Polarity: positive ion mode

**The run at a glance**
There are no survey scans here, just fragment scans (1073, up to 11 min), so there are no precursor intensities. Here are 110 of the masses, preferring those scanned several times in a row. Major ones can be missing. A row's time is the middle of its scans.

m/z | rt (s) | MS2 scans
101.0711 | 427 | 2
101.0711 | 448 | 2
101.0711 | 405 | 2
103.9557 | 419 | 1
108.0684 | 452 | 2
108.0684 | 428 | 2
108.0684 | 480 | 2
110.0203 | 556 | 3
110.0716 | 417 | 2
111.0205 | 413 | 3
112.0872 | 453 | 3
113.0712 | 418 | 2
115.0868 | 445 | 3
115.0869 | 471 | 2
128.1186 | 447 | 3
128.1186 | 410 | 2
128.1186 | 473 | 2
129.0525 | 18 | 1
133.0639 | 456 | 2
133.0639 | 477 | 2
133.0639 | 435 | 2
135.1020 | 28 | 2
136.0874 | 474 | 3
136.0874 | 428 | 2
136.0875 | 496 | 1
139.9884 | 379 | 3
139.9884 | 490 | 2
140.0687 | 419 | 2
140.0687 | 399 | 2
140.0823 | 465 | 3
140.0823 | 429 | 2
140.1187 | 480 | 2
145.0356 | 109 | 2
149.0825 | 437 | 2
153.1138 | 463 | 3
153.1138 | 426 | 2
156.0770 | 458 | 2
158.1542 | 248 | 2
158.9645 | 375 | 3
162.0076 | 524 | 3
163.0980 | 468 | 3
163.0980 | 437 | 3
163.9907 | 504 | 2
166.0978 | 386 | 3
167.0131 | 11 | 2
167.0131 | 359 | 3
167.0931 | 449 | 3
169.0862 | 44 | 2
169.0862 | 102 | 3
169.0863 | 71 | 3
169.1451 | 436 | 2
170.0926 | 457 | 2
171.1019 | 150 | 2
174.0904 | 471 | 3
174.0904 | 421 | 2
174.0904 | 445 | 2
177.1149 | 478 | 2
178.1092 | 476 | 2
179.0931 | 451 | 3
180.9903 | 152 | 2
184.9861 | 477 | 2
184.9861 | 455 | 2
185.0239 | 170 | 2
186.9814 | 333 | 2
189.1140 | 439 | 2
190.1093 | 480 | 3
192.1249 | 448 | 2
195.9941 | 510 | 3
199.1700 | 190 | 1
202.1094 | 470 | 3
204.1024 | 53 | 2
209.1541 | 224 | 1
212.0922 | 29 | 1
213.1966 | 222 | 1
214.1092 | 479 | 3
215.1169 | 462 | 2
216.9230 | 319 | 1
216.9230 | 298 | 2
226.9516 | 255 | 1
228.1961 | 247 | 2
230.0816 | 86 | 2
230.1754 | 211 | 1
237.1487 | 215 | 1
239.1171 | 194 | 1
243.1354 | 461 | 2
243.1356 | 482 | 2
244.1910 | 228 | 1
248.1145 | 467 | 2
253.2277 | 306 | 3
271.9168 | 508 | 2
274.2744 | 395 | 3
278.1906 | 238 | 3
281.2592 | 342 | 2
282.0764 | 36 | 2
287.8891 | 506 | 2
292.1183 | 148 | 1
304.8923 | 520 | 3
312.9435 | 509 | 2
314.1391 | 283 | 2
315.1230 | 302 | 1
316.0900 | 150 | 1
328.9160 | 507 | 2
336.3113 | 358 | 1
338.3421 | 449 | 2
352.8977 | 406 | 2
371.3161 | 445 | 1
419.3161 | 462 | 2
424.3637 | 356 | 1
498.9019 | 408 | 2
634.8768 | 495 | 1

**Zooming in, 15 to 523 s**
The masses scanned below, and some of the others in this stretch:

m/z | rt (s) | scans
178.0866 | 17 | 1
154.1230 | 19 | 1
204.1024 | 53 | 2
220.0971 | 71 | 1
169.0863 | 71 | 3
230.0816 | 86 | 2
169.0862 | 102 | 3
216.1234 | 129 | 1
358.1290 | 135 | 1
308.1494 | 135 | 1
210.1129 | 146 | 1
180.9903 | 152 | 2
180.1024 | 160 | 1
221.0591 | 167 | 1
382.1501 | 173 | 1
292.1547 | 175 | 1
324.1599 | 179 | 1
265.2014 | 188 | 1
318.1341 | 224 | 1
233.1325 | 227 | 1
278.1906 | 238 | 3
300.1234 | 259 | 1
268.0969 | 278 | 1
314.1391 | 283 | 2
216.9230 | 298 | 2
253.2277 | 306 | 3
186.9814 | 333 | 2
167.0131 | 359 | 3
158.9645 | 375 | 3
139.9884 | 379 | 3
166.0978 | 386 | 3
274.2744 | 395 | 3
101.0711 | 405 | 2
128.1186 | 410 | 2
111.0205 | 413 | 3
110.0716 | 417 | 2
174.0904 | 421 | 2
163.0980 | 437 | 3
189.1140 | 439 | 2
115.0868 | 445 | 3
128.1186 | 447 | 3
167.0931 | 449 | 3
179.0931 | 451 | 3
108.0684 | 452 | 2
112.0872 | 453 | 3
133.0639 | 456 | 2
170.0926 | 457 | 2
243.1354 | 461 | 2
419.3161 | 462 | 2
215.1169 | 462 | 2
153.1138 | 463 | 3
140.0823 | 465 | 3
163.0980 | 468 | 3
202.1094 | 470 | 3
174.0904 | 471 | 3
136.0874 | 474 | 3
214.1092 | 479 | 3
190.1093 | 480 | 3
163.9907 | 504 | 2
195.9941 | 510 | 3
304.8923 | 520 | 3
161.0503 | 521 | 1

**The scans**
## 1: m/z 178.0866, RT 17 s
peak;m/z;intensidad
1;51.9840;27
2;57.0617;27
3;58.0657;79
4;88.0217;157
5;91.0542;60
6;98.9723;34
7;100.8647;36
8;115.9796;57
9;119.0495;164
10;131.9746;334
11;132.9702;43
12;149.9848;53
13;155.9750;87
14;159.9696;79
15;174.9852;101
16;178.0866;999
Ion formula C10H12NO2+; adduct and structure open.

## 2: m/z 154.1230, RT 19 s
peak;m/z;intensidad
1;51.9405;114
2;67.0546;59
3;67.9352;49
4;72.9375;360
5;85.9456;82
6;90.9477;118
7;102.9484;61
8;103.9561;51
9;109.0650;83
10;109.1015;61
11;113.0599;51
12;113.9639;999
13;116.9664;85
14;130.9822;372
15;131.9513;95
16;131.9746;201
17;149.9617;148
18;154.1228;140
Reads as inorganic or metal-containing ion.

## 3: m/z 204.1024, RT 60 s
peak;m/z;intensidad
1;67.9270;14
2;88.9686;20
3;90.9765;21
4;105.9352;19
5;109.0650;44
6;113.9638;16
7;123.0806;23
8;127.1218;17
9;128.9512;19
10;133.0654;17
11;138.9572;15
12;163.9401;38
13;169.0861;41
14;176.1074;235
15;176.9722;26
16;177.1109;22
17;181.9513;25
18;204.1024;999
Tentative composition C12H14NO2+.
Annotated peaks: m/z 204.1024 C12H14NO2+ precursor | m/z 176.1074 C11H14NO+ (CO lost) | m/z 133.0654 C9H9O+ (C3H5NO lost) | m/z 123.0806 C8H11O+ (C4H3NO lost) | m/z 109.0650 C7H9O+ (C5H5NO lost)

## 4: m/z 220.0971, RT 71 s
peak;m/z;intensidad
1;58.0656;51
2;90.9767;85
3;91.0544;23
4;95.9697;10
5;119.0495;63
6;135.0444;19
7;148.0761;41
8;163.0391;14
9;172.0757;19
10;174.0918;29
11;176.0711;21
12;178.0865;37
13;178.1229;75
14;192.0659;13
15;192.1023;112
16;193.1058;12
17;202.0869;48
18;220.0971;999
Ion formula C12H14NO3+; adduct and structure open.
Annotated peaks: m/z 220.0971 C12H14NO3+ precursor | m/z 202.0869 C12H12NO2+ (H2O lost) | m/z 192.1023 C11H14NO2+ (CO lost) | m/z 192.0659 C10H10NO3+ (C2H4 lost) | m/z 178.0865 C10H12NO2+ (C2H2O lost) | m/z 176.0711 C10H10NO2+ (C2H4O lost) | m/z 174.0918 C11H12NO+ (CH2O2 lost) | m/z 172.0757 C11H10NO+ (CH4O2 lost) | m/z 163.0391 C9H7O3+ (C3H7N lost) | m/z 148.0761 C9H10NO+ (C3H4O2 lost) | m/z 135.0444 C8H7O2+ (C4H7NO lost) | m/z 119.0495 C8H7O+ (C4H7NO2 lost) | m/z 91.0544 C7H7+ (C5H7NO3 lost) | m/z 58.0656 C3H8N+ (C9H6O3 lost)

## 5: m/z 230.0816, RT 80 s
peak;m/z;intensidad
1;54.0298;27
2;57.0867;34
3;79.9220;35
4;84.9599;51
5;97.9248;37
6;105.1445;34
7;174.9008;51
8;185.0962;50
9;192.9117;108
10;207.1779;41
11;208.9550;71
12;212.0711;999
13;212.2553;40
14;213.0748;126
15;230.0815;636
Tentative composition C13H12NO3+. This spectrum alone may not be enough to confirm it.
Annotated peaks: m/z 230.0815 C13H12NO3+ precursor | m/z 212.0711 C13H10NO2+ (H2O lost)

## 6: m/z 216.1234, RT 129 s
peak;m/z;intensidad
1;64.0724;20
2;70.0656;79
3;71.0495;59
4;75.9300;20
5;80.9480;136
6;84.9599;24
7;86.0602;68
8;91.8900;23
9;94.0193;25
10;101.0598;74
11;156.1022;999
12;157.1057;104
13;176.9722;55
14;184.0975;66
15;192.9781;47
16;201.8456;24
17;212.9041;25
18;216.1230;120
Likely formula C10H17NO4 ([M+H]+, ion C10H18NO4+).
Annotated peaks: m/z 216.1230 C10H18NO4+ precursor | m/z 184.0975 C9H14NO3+ (CH4O lost) | m/z 156.1022 C8H14NO2+ (C2H4O2 lost) | m/z 101.0598 C5H9O2+ (C5H9NO2 lost) | m/z 86.0602 C4H8NO+ (C6H10O3 lost) | m/z 71.0495 C4H7O+ (C6H11NO3 lost) | m/z 70.0656 C4H8N+ (C6H10O4 lost)

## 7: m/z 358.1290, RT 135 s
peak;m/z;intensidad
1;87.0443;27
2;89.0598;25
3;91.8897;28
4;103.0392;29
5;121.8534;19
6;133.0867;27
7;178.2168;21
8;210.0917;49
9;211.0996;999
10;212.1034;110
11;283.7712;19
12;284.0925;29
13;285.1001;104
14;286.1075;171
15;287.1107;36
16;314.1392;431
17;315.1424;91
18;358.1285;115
Formula only (level 4): C19H19NO6, [M+H]+.
Annotated peaks: m/z 358.1285 C19H20NO6+ precursor | m/z 314.1392 C18H20NO4+ (CO2 lost) | m/z 286.1075 C16H16NO4+ (C3H4O2 lost) | m/z 285.1001 C16H15NO4+• | m/z 211.0996 C14H13NO+• | m/z 210.0917 C14H12NO+ (C5H8O5 lost)

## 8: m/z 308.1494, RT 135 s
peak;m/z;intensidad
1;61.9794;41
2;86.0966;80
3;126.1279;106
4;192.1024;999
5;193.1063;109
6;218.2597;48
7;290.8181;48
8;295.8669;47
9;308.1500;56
Tentative composition C16H22NO5+.
Annotated peaks: m/z 308.1500 C16H22NO5+ precursor | m/z 192.1024 C11H14NO2+ (C5H8O3 lost) | m/z 126.1279 C8H16N+ (C8H6O5 lost) | m/z 86.0966 C5H12N+
Chance of each structure for C16H21NO5 [M+H]+: diethyl 2-acetamido-2-benzylpropanedioate, CCOC(=O)C(Cc1ccccc1)(NC(C)=O)C(=O)OCC (0.12) | none of these (0.88)

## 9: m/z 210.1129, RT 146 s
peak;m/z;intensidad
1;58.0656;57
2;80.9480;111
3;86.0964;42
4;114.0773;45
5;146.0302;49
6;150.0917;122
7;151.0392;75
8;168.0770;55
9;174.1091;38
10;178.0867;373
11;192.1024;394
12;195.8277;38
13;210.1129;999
Likely formula C11H15NO3 ([M+H]+, ion C11H16NO3+).
Annotated peaks: m/z 210.1129 C11H16NO3+ precursor | m/z 192.1024 C11H14NO2+ (H2O lost) | m/z 178.0867 C10H12NO2+ (CH4O lost) | m/z 151.0392 C8H7O3+ (C3H9N lost) | m/z 150.0917 C9H12NO+ (C2H4O2 lost) | m/z 86.0964 C5H12N+ (C6H4O3 lost) | m/z 58.0656 C3H8N+ (C8H8O3 lost)

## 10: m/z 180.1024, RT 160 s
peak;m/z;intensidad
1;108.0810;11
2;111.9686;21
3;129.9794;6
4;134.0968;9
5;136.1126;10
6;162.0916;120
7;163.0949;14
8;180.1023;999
Likely formula C10H13NO2 ([M+H]+, ion C10H14NO2+).
Annotated peaks: m/z 180.1023 C10H14NO2+ precursor | m/z 162.0916 C10H12NO+ (H2O lost) | m/z 136.1126 C9H14N+ (CO2 lost) | m/z 134.0968 C9H12N+ (CH2O2 lost) | m/z 108.0810 C7H10N+ (C3H4O2 lost)

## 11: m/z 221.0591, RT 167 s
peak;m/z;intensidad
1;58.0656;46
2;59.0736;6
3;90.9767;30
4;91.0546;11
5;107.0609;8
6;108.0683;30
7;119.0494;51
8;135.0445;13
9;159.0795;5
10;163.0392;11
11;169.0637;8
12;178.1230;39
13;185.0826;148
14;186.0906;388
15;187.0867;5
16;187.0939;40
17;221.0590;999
Likely formula C10H9ClN4 ([M+H]+, ion C10H10ClN4+).
Annotated peaks: m/z 221.0590 C10H10ClN4+ precursor | m/z 186.0906 C10H10N4+• | m/z 185.0826 C10H9N4+ (HCl lost)
Chance of each structure for C10H9ClN4 [M+H]+: 4-N-(5-chloropyrimidin-2-yl)benzene-1,4-diamine, Nc1ccc(Nc2ncc(Cl)cn2)cc1 (0.23) | Nc1ccc(Nc2nccc(Cl)n2)cc1 (in silico) (0.12) | 4-N-(6-chloropyridazin-3-yl)benzene-1,4-diamine, Nc1ccc(Nc2ccc(Cl)nn2)cc1 (0.03) | none of these (0.62)

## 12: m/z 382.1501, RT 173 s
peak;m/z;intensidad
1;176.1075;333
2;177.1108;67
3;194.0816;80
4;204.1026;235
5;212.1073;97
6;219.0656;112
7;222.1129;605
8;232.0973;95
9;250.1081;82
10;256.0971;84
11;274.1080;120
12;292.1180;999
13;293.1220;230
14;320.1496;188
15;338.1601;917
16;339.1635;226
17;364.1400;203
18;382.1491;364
Likely formula C18H23NO8 ([M+H]+, ion C18H24NO8+).
Annotated peaks: m/z 382.1491 C18H24NO8+ precursor | m/z 364.1400 C18H22NO7+ (H2O lost) | m/z 338.1601 C17H24NO6+ (CO2 lost) | m/z 320.1496 C17H22NO5+ (CH2O3 lost) | m/z 292.1180 C15H18NO5+ (C3H6O3 lost) | m/z 274.1080 C15H16NO4+ (C3H8O4 lost) | m/z 256.0971 C15H14NO3+ | m/z 250.1081 C13H16NO4+ (C5H8O4 lost) | m/z 232.0973 C13H14NO3+ (C5H10O5 lost) | m/z 222.1129 C12H16NO3+ (C6H8O5 lost) | m/z 219.0656 C12H11O4+ (C6H13NO4 lost) | m/z 212.1073 C14H14NO+ (C4H10O7 lost) | m/z 204.1026 C12H14NO2+ (C6H10O6 lost) | m/z 194.0816 C10H12NO3+ (C8H12O5 lost) | m/z 176.1075 C11H14NO+

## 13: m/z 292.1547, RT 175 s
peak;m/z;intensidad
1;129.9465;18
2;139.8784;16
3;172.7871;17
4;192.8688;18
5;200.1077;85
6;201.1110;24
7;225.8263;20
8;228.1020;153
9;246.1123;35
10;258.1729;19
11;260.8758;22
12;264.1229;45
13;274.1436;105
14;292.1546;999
Likely formula C16H21NO4 ([M+H]+, ion C16H22NO4+).
Annotated peaks: m/z 292.1546 C16H22NO4+ precursor | m/z 274.1436 C16H20NO3+ (H2O lost) | m/z 264.1229 C14H18NO4+ (C2H4 lost) | m/z 246.1123 C14H16NO3+ (C2H6O lost) | m/z 228.1020 C14H14NO2+ | m/z 200.1077 C13H14NO+ (C3H8O3 lost)

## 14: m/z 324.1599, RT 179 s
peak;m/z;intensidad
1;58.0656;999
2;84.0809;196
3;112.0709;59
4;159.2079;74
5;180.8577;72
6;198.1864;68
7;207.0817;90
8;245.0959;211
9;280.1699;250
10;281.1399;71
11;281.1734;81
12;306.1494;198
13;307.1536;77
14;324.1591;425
Likely formula C20H21NO3 ([M+H]+, ion C20H22NO3+).
Annotated peaks: m/z 324.1591 C20H22NO3+ precursor | m/z 306.1494 C20H20NO2+ (H2O lost) | m/z 280.1699 C19H22NO+ (CO2 lost) | m/z 245.0959 C18H13O+ | m/z 207.0817 C15H11O+ (C5H11NO2 lost) | m/z 84.0809 C5H10N+ | m/z 58.0656 C3H8N+
Chance of each structure for C20H21NO3 [M+H]+: CN(C)CCC=C1c2ccccc2COc2ccc(C(=O)O)cc21 (0.40) | none of these (0.60)

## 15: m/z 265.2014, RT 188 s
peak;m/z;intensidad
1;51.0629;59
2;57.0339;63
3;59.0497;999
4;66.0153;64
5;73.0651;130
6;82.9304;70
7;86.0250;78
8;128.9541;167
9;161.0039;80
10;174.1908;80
Formula candidates: C13H29O5+, score 0.51. If right, neutral C13H28O5, [M+H]+. Assuming C13H29O5+: fragments: 73.0651 C4H9O+, 59.0497 C3H7O+, 57.0339 C3H5O+.

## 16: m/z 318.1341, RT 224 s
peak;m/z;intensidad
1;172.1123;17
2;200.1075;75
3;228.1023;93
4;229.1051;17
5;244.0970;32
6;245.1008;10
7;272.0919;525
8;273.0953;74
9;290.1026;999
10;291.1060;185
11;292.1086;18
Likely formula C17H19NO5 ([M+H]+, ion C17H20NO5+).
Annotated peaks: m/z 290.1026 C15H16NO5+ (C2H4 lost) | m/z 272.0919 C15H14NO4+ (C2H6O lost) | m/z 228.1023 C14H14NO2+ (C3H6O3 lost) | m/z 200.1075 C13H14NO+ (C4H6O4 lost)

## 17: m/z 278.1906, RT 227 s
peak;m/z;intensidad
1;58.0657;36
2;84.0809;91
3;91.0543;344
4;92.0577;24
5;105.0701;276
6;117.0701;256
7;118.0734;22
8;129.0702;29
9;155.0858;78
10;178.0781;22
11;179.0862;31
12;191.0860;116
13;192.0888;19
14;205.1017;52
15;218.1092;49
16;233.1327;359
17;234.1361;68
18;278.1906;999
Amitriptyline, C20H23N, [M+H]+, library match (level 2). SMILES CN(C)CCC=C1c2ccccc2CCc2ccccc21. Compound class: Benzenoids > Dibenzocycloheptenes.
Annotated peaks: m/z 278.1906 C20H24N+ precursor | m/z 233.1327 C18H17+ (C2H7N lost) | m/z 218.1092 C17H14+• | m/z 205.1017 C16H13+ (*C=C1c2ccccc2CCc2ccccc21) | m/z 191.0860 C15H11+ (C5H13N lost) | m/z 179.0862 C14H11+ (C6H13N lost) | m/z 155.0858 C12H11+ (C8H13N lost) | m/z 129.0702 C10H9+ (C10H15N lost) | m/z 117.0701 C9H9+ (C11H15N lost) | m/z 105.0701 C8H9+ (C12H15N lost) | m/z 91.0543 C7H7+ benzyl/tropylium | m/z 84.0809 C5H10N+ (C15H14 lost) | m/z 58.0657 C3H8N+ dimethyliminium

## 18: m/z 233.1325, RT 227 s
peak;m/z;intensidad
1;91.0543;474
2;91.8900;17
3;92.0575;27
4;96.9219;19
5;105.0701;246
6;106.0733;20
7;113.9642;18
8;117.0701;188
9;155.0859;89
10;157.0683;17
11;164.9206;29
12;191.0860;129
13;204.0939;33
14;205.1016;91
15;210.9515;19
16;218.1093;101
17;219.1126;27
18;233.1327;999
Ion formula C18H17+; adduct and structure open.
Annotated peaks: m/z 233.1327 C18H17+ precursor | m/z 218.1093 C17H14+• | m/z 205.1016 C16H13+ (C2H4 lost) | m/z 191.0860 C15H11+ (C3H6 lost) | m/z 155.0859 C12H11+ (C6H6 lost) | m/z 117.0701 C9H9+ (C9H8 lost) | m/z 105.0701 C8H9+ (C10H8 lost) | m/z 91.0543 C7H7+ (C11H10 lost)
Chance of each structure: C=CC=C1c2ccccc2CCc2ccccc21 as [M+H]+ (0.11) | OCCC=C1c2ccccc2CCc2ccccc21 as [M+H-H2O]+ (0.03) | none of these (0.86)

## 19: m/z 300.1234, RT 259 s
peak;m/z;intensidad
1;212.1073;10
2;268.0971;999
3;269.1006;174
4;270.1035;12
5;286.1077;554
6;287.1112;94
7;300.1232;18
Likely formula C17H17NO4 ([M+H]+, ion C17H18NO4+).
Annotated peaks: m/z 300.1232 C17H18NO4+ precursor | m/z 286.1077 C16H16NO4+ (CH2 lost) | m/z 268.0971 C16H14NO3+ (CH4O lost)
Chance of each structure for C17H17NO4 [M+H]+: COC(=O)c1cc2cc3c4c(c2oc1=O)CCCN4CCC3 (in silico) (0.20) | none of these (0.80)

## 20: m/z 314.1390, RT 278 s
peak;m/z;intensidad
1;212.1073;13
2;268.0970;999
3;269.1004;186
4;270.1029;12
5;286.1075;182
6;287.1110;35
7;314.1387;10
Coumarin 314, CCOC(=O)c1cc2cc3c4c(c2oc1=O)CCCN4CCC3; C18H19NO4, [M+H]+. No standard was run. Class: Coumarins and derivatives.
Annotated peaks: m/z 314.1387 C18H20NO4+ precursor | m/z 286.1075 C16H16NO4+ (C2H4 lost) | m/z 268.0970 C16H14NO3+ (C2H6O lost)
Chance of each structure for C18H19NO4 [M+H]+: Coumarin 314, CCOC(=O)c1cc2cc3c4c(c2oc1=O)CCCN4CCC3 (0.93) | none of these (0.07)

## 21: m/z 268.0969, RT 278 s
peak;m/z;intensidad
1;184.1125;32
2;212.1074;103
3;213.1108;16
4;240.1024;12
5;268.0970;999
Ion formula C16H14NO3+; adduct and structure open.
Annotated peaks: m/z 268.0970 C16H14NO3+ precursor | m/z 240.1024 C15H14NO2+ (CO lost) | m/z 212.1074 C14H14NO+ (C2O2 lost) | m/z 184.1125 C13H14N+ (C3O3 lost)

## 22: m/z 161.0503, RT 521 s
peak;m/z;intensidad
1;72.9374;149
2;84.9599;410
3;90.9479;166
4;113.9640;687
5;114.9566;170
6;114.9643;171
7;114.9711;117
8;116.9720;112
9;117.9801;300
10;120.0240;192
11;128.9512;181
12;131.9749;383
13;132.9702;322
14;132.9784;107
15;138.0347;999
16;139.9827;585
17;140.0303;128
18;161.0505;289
No annotation.

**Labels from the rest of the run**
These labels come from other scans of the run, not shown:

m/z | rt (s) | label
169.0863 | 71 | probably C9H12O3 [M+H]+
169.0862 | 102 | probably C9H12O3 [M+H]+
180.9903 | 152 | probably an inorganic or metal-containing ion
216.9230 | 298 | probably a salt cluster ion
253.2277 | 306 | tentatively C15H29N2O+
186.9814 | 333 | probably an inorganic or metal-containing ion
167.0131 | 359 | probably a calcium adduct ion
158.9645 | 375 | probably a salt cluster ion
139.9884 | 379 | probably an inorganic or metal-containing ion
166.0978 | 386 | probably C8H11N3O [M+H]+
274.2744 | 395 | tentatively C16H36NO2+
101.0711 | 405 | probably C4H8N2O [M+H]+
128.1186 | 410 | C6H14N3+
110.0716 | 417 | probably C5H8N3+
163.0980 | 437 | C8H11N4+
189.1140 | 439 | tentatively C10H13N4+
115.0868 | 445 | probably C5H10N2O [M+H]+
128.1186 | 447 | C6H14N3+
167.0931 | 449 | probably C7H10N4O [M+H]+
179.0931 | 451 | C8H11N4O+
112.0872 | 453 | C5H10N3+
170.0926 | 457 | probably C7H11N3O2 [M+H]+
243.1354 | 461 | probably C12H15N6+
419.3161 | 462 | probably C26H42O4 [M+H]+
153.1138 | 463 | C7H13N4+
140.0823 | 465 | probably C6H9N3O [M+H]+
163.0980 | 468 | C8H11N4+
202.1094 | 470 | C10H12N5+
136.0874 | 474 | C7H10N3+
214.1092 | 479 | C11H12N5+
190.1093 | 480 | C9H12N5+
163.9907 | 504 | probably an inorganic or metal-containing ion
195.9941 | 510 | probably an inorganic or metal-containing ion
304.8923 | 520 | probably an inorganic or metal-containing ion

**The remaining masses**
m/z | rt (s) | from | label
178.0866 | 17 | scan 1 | probably C10H12NO2+
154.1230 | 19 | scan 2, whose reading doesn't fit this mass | unknown
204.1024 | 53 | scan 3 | tentatively C12H14NO2+
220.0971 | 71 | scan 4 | C12H14NO3+
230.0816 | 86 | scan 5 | tentatively C13H12NO3+
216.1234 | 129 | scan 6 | probably C10H17NO4 [M+H]+
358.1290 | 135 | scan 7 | probably C19H19NO6 [M+H]+
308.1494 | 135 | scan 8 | tentatively C16H22NO5+
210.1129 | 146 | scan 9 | probably C11H15NO3 [M+H]+
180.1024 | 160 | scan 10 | probably C10H13NO2 [M+H]+
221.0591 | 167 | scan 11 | probably C10H9ClN4 [M+H]+
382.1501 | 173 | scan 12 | probably C18H23NO8 [M+H]+
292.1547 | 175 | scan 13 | probably C16H21NO4 [M+H]+
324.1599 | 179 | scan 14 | probably C20H21NO3 [M+H]+
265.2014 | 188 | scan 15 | unknown
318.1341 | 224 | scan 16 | probably C17H19NO5 [M+H]+
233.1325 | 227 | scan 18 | C18H17+
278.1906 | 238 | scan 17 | putatively Amitriptyline, C20H23N [M+H]+
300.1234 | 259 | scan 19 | probably C17H17NO4 [M+H]+
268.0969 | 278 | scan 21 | C16H14NO3+
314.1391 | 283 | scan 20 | Coumarin 314, C18H19NO4 [M+H]+, usually a lab contaminant
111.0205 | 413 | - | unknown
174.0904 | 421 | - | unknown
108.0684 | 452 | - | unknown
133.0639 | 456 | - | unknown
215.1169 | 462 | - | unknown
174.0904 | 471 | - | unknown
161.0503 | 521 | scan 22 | unknown